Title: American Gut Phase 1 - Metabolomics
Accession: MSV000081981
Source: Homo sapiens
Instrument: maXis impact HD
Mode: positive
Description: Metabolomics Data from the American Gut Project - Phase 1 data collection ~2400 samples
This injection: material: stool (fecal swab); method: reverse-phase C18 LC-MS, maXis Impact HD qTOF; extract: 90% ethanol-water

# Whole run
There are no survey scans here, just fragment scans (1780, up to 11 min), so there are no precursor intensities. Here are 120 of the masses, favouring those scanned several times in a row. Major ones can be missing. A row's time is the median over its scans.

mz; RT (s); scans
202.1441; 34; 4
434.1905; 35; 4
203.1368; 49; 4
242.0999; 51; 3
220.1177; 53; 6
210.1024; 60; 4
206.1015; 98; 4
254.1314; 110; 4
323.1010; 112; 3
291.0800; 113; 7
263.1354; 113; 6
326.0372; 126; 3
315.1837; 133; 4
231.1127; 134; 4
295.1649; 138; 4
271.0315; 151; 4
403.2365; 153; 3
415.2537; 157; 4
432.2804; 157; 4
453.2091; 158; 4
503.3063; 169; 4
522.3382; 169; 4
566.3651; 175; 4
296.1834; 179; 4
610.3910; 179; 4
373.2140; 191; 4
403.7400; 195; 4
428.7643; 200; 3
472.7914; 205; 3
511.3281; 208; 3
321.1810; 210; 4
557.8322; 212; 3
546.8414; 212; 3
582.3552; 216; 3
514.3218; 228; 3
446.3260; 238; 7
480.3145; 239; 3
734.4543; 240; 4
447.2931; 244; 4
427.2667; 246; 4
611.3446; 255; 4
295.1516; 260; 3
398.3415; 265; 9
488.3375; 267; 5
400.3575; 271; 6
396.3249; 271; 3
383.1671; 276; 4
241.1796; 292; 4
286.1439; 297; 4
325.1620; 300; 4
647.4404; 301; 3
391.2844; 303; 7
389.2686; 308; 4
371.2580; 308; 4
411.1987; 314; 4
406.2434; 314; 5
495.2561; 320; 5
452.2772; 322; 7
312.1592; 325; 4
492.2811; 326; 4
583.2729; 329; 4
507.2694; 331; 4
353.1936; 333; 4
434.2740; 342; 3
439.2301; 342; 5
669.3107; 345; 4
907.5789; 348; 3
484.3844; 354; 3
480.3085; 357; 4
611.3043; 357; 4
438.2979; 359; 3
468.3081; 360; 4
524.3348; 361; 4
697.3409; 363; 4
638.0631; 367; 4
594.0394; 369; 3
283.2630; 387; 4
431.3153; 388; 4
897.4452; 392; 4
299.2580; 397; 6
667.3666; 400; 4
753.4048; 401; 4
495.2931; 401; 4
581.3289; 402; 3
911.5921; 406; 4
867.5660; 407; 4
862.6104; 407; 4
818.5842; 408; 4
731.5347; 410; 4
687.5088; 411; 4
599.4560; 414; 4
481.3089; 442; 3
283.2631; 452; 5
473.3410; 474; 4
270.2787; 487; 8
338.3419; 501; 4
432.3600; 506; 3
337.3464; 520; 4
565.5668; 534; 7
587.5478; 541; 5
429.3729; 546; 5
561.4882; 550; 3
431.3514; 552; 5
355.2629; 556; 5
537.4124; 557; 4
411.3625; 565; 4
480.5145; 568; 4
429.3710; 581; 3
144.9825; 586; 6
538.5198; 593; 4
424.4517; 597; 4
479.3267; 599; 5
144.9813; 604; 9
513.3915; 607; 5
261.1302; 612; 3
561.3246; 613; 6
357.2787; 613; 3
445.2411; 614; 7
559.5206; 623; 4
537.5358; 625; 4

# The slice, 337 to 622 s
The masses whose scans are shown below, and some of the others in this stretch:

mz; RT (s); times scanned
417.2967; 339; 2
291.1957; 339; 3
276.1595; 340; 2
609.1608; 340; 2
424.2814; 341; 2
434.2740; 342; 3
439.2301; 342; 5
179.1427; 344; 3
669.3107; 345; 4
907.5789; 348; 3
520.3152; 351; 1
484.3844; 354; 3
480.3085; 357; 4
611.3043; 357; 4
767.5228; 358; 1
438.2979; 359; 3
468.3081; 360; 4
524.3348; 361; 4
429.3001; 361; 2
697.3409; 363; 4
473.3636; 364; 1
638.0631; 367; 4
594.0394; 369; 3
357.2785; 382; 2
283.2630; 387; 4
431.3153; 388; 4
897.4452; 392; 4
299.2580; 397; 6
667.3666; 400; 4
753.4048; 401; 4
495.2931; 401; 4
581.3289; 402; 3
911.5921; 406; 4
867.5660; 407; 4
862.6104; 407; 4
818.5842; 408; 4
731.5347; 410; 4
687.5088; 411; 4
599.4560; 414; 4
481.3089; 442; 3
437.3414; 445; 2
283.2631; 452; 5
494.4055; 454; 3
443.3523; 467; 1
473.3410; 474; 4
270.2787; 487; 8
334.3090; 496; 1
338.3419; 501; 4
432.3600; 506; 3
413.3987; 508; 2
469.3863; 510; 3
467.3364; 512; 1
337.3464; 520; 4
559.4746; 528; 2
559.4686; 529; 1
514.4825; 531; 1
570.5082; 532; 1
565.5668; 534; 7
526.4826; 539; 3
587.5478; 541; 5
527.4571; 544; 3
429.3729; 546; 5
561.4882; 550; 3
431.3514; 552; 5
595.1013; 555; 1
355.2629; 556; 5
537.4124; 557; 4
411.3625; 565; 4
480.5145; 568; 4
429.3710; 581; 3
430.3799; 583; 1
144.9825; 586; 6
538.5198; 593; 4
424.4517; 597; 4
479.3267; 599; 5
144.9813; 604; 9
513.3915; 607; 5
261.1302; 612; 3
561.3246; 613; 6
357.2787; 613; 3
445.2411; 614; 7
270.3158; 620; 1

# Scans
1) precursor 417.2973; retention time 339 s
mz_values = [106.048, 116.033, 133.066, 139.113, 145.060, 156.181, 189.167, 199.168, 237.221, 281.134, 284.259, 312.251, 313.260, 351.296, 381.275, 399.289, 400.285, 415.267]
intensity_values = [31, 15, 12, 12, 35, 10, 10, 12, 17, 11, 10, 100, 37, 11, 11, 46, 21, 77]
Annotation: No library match. No confident formula. Mass differences fit 2 H2O to 381.275. Small ions: 145.060 C5H9N2O3+.

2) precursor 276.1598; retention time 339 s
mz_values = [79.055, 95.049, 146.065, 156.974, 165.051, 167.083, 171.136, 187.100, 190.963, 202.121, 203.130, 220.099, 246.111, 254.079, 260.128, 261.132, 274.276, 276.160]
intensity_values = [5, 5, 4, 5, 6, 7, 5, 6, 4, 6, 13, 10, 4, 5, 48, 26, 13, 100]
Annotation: Tentative composition C16H22NO3+. A better scan would help confirm this.

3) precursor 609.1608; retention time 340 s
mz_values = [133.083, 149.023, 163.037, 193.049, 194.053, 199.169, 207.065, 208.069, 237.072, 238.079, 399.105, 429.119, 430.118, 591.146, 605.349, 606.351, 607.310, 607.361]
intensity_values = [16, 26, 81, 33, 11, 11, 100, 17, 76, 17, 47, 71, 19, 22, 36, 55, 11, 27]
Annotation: Composition C31H29O13+; not identified further. A better scan would help confirm this.

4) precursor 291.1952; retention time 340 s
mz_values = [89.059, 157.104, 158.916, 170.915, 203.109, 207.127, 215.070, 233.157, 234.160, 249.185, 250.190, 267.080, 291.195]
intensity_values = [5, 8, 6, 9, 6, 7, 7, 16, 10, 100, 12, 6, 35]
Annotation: Composition C18H27O3+; not identified further. A better scan would help confirm this.

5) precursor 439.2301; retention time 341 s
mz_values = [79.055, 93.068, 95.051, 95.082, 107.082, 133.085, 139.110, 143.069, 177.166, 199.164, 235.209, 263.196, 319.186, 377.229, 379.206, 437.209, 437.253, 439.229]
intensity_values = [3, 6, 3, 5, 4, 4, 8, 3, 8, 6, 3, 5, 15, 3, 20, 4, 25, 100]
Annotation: Tentative composition C21H36NaO8+.

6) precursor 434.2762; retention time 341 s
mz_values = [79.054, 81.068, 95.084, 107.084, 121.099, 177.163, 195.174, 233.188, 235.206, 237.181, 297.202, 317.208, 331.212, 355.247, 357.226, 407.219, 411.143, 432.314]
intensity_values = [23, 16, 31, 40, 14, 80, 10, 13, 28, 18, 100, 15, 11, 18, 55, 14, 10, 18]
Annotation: Tentative composition C21H40NO8+. A better scan would help confirm this.
Fragment ions:
  357.226 C19H33O6+ (loss of C2H7NO2)
  355.247 C20H35O5+ (loss of CH5NO3)
  235.206 C16H27O+
  233.188 C16H25O+
  195.174 C13H23O+
  177.163 C13H21+
  107.084 C8H11+
  79.054 C6H7+

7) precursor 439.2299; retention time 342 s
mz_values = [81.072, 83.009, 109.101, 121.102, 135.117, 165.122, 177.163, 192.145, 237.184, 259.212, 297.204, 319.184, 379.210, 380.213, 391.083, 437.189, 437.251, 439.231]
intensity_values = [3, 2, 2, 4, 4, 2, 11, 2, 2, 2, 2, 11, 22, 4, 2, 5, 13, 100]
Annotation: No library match. No confident formula. Small ions: 109.101 C8H13+.

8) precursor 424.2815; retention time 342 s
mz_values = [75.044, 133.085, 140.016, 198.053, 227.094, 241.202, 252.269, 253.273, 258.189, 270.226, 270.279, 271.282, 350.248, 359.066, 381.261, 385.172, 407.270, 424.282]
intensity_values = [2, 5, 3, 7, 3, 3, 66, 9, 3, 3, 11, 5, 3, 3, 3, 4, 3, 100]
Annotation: Tentative composition C20H43NO6P+. A better scan would help confirm this.

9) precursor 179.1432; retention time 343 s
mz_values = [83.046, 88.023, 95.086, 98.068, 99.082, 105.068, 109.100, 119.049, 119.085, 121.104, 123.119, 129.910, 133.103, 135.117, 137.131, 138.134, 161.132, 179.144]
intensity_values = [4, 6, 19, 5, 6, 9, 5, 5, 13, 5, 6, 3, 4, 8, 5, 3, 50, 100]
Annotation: Likely formula C12H18O ([M+H]+, ion C12H19O+).
Chance of each structure for C12H18O [M+H]+:
  2-cyclohexylidenecyclohexan-1-one, O=C1CCCCC1=C1CCCCC1, p=0.16
  Bicyclo[4.3.0]nonan-2-one, 8-isopropylidene-, CC(C)=C1CC2CCCC(=O)C2C1, p=0.05
  4-(4-methylcyclohex-3-en-1-yl)pent-3-en-2-one, CC(=O)C=C(C)C1CC=C(C)CC1, p=0.03
  something else, p=0.76
Fragment ions:
  179.144 precursor
  161.132 C12H17+ (loss of H2O)
  137.131 C10H17+ (loss of C2H2O)
  135.117 C10H15+ (loss of C2H4O)
  119.085 C9H11+ (loss of C3H8O)
  109.100 C8H13+ (loss of C4H6O)

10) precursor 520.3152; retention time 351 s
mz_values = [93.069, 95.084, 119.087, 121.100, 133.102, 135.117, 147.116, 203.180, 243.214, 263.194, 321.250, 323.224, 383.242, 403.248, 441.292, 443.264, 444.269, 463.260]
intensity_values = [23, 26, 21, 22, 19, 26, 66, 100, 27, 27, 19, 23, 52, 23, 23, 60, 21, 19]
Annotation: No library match. No confident formula. Small ions: 147.116 C11H15+, 121.100 C9H13+, 93.069 C7H9+.

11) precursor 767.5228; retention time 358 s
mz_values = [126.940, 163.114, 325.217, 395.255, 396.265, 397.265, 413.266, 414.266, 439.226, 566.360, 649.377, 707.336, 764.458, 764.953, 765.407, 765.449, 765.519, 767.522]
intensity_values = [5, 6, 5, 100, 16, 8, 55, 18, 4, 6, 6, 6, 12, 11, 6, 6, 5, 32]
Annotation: Tentative composition C48H72NaO6+. A better scan would help confirm this.
Fragment ions:
  413.266 C26H37O4+
  396.265 C26H36O3+•
  395.255 C24H36NaO3+

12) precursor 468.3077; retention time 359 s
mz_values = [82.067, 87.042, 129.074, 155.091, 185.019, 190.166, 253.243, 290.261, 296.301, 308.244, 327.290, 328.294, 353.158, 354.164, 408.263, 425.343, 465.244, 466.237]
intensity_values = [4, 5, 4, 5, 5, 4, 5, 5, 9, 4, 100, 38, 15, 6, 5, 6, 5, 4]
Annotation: Composition C22H47NO7P+; not identified further.

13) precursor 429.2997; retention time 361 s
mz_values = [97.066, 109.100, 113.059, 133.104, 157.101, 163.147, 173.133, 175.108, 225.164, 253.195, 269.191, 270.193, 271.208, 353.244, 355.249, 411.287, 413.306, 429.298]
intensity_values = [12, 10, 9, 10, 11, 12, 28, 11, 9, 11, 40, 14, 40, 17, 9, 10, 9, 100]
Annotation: Tentative composition C27H41O4+.

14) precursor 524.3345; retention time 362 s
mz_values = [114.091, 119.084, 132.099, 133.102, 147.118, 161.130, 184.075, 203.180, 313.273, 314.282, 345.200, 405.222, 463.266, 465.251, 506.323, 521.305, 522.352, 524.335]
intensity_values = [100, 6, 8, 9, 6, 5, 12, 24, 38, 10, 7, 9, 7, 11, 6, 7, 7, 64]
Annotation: Tentatively CCCCCCCCCCCCCCCC(=O)OCC(O)COP(=O)(O)OCCNC(=O)CCC or a related isomer (C25H50NO8P, [M+H]+). Class: Glycerophospholipids.
Fragment ions:
  524.335 precursor
  506.323 C25H49NO7P+ (loss of H2O)
  313.273 C19H37O3+
  203.180 C15H23+
  184.075 C12H10NO+
  133.102 C10H13+
  119.084 C9H11+
  114.091 C6H12NO+

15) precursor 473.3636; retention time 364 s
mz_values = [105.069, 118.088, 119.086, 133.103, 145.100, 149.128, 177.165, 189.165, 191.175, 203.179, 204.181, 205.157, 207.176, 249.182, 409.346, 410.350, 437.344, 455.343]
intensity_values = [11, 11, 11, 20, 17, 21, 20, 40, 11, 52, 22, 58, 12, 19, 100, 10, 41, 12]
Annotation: Composition C30H49O4+; not identified further. A better scan would help confirm this.
Chance of each structure for C30H48O4 [M+H]+:
  Echinocystic acid, CC1(C)CCC2(C(=O)O)C(O)CC3(C)C(=CCC4C5(C)CCC(O)C(C)(C)C5CCC43C)C2C1, p=0.09
  Triptotriterpenic acid A, CC1(C(=O)O)CC(O)C2(C)CCC3(C)C(=CCC4C5(C)CCC(O)C(C)(C)C5CCC43C)C2C1, p=0.05
  Pomolic acid, CC1CCC2(C(=O)O)CCC3(C)C(=CCC4C5(C)CCC(O)C(C)(C)C5CCC43C)C2C1(C)O, p=0.04
  Maslinic acid, CC1(C)CCC2(C(=O)O)CCC3(C)C(=CCC4C5(C)CC(O)C(O)C(C)(C)C5CCC43C)C2C1, p=0.04
  Corosolic acid, CC1CCC2(C(=O)O)CCC3(C)C(=CCC4C5(C)CC(O)C(O)C(C)(C)C5CCC43C)C2C1C, p=0.04
  something else, p=0.74
Fragment ions:
  409.346 C29H45O+ (loss of CH2O2 + H2O)
  205.157 C14H21O+
  203.179 C15H23+
  145.100 C11H13+
  119.086 C9H11+
  105.069 C8H9+

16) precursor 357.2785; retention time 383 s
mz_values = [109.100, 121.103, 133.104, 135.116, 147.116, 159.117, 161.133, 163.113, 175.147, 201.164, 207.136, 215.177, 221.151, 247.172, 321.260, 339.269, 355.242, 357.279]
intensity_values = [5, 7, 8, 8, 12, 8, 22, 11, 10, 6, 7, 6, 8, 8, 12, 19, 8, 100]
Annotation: Composition C24H37O2+; not identified further.

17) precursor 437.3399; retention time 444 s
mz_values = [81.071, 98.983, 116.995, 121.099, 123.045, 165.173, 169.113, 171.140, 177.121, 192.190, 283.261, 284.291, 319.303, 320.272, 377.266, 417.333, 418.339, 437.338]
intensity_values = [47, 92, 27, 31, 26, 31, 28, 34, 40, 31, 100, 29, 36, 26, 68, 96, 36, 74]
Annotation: Tentative composition C30H45O2+. A better scan would help confirm this.

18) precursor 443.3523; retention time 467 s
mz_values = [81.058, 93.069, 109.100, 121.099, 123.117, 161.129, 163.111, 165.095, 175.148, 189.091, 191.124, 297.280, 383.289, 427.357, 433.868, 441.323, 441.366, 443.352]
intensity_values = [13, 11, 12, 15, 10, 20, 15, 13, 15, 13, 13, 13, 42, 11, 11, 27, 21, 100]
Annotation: Composition C29H47O3+; not identified further. A better scan would help confirm this.

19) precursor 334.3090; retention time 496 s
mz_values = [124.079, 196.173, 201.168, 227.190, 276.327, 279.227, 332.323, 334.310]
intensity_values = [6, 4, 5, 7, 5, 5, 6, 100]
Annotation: Tentative composition C22H40NO+. A better scan would help confirm this.

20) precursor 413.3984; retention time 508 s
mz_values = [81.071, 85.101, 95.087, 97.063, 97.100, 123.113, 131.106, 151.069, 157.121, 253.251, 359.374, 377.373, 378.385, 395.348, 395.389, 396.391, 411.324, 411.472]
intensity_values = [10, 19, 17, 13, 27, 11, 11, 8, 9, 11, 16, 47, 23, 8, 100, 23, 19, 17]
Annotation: Tentative composition C26H53O3+.

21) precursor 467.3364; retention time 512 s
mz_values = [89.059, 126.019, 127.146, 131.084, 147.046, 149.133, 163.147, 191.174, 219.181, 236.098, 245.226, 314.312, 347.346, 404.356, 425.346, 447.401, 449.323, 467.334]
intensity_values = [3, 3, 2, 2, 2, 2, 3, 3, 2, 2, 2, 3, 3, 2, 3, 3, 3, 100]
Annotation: Tentative composition C27H47O6+.

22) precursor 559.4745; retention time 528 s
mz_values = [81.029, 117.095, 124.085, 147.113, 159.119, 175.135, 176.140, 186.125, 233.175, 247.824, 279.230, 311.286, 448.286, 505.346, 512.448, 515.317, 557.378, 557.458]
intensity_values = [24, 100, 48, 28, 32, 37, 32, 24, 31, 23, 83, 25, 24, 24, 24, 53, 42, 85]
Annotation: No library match. No confident formula. Small ions: 147.113 C6H15N2O2+.

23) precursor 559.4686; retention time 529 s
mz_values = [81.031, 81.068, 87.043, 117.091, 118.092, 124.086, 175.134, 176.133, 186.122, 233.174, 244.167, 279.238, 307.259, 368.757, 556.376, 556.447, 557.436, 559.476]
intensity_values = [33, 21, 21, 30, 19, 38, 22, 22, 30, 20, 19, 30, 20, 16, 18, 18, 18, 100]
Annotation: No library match. No confident formula. Small ions: 117.091 C6H13O2+.

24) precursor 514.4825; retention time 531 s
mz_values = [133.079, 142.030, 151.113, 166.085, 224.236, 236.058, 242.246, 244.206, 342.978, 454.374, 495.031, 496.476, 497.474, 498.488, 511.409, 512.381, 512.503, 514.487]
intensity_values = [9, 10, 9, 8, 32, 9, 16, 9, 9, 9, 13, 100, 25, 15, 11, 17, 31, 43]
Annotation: Composition C31H64NO4+; not identified further.

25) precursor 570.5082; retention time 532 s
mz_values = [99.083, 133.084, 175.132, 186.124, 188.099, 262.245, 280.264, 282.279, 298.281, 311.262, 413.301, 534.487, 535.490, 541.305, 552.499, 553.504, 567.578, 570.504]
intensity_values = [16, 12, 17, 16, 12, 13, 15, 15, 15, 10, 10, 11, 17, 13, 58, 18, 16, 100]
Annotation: Tentative composition C34H68NO5+.

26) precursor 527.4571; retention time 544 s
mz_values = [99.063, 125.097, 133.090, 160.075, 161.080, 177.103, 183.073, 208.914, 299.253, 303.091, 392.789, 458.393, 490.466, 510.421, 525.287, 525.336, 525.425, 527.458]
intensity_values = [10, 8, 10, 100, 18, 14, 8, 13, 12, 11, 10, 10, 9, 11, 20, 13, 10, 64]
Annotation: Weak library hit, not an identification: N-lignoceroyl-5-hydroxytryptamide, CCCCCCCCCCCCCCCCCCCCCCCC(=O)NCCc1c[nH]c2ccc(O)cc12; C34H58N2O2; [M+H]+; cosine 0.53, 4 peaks. No confident formula. Small ions: 160.075 C10H10NO+.

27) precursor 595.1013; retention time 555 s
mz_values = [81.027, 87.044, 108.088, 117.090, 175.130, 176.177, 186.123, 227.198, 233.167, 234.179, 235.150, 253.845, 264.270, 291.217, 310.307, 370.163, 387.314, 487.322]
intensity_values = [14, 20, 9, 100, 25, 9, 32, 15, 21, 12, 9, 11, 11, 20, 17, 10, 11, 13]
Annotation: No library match. No confident formula. Small ions: 117.090 C6H13O2+, 87.044 C4H7O2+.

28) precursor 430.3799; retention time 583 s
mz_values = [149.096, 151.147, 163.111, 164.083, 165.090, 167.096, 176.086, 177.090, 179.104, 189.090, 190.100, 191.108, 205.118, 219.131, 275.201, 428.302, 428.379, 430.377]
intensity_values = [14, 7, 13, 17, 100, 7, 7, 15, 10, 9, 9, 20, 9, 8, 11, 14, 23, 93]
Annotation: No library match. No confident formula. Small ions: 163.111 C11H15O+, 151.147 C11H19+.

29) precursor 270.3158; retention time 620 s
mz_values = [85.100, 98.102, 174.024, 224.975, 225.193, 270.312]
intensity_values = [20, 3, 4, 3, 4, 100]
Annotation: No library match. Formula candidates: C18H40N+ 0.58. Small ions: 85.100 C6H13+.

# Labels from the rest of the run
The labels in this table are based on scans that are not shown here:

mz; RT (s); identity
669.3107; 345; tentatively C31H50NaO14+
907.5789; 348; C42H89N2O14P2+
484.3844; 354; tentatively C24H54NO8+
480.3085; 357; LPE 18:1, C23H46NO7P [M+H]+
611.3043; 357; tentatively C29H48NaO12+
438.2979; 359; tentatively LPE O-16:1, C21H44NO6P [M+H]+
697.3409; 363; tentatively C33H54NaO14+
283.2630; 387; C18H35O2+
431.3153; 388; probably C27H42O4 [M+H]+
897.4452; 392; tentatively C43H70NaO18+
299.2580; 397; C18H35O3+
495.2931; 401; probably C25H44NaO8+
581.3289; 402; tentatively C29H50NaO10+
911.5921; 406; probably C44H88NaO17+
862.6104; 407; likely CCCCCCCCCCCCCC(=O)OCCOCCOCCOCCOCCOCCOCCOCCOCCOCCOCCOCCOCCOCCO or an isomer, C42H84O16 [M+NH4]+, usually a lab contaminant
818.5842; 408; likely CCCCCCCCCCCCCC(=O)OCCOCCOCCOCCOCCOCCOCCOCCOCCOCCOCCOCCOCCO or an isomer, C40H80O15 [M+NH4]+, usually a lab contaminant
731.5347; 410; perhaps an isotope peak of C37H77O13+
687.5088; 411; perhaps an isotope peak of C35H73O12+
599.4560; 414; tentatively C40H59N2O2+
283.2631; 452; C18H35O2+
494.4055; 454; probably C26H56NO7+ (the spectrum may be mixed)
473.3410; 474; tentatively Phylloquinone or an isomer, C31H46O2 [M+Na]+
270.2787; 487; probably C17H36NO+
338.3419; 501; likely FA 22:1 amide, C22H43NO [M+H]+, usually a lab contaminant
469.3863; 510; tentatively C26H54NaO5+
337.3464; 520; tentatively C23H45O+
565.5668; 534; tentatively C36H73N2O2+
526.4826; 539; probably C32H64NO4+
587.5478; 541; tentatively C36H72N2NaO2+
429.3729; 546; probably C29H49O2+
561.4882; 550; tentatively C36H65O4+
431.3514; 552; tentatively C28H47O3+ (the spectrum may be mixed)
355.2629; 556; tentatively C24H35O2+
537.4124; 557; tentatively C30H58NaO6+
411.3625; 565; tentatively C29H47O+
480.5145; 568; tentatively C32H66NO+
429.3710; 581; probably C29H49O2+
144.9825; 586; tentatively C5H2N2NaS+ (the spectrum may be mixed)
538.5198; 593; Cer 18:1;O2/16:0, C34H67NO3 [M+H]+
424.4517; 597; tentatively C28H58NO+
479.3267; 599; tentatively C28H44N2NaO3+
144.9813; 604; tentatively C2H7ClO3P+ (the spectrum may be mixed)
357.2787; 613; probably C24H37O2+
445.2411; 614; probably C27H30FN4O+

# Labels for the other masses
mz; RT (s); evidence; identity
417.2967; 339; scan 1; unknown
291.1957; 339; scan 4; probably C18H27O3+
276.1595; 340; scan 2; tentatively C16H22NO3+
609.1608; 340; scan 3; probably C31H29O13+
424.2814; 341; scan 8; tentatively C20H43NO6P+
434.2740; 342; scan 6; tentatively C21H40NO8+
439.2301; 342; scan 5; tentatively C21H36NaO8+
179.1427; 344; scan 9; probably C12H18O [M+H]+
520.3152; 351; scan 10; unknown
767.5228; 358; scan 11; tentatively C48H72NaO6+
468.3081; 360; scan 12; probably C22H47NO7P+
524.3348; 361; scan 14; tentatively CCCCCCCCCCCCCCCC(=O)OCC(O)COP(=O)(O)OCCNC(=O)CCC or an isomer, C25H50NO8P [M+H]+
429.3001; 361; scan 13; tentatively C27H41O4+
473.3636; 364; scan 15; probably C30H49O4+
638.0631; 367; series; likely a PEG-type polymer or detergent, one of a series 44.026 Da apart in neutral mass
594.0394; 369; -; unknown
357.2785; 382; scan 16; probably C24H37O2+
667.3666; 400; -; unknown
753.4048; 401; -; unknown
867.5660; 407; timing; probably [M+Na]+ of the molecule that gives 862.6104 (C42H84O16), usually a lab contaminant
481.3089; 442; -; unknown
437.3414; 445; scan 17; tentatively C30H45O2+
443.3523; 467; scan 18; probably C29H47O3+
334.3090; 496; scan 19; tentatively C22H40NO+
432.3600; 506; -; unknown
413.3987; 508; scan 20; tentatively C26H53O3+
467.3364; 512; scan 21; tentatively C27H47O6+
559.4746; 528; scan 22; unknown
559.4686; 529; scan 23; unknown
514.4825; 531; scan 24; probably C31H64NO4+
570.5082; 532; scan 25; tentatively C34H68NO5+
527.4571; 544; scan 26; unknown
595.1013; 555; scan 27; unknown
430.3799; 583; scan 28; unknown
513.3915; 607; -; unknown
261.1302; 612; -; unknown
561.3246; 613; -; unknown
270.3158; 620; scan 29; unknown

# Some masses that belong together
- At 407 s, 2 masses probably come from one molecule, likely CCCCCCCCCCCCCC(=O)OCCOCCOCCOCCOCCOCCOCCOCCOCCOCCOCCOCCOCCOCCO or an isomer (C42H84O16), usually a lab contaminant: 862.6104 [M+NH4]+ and 867.5660 [M+Na]+.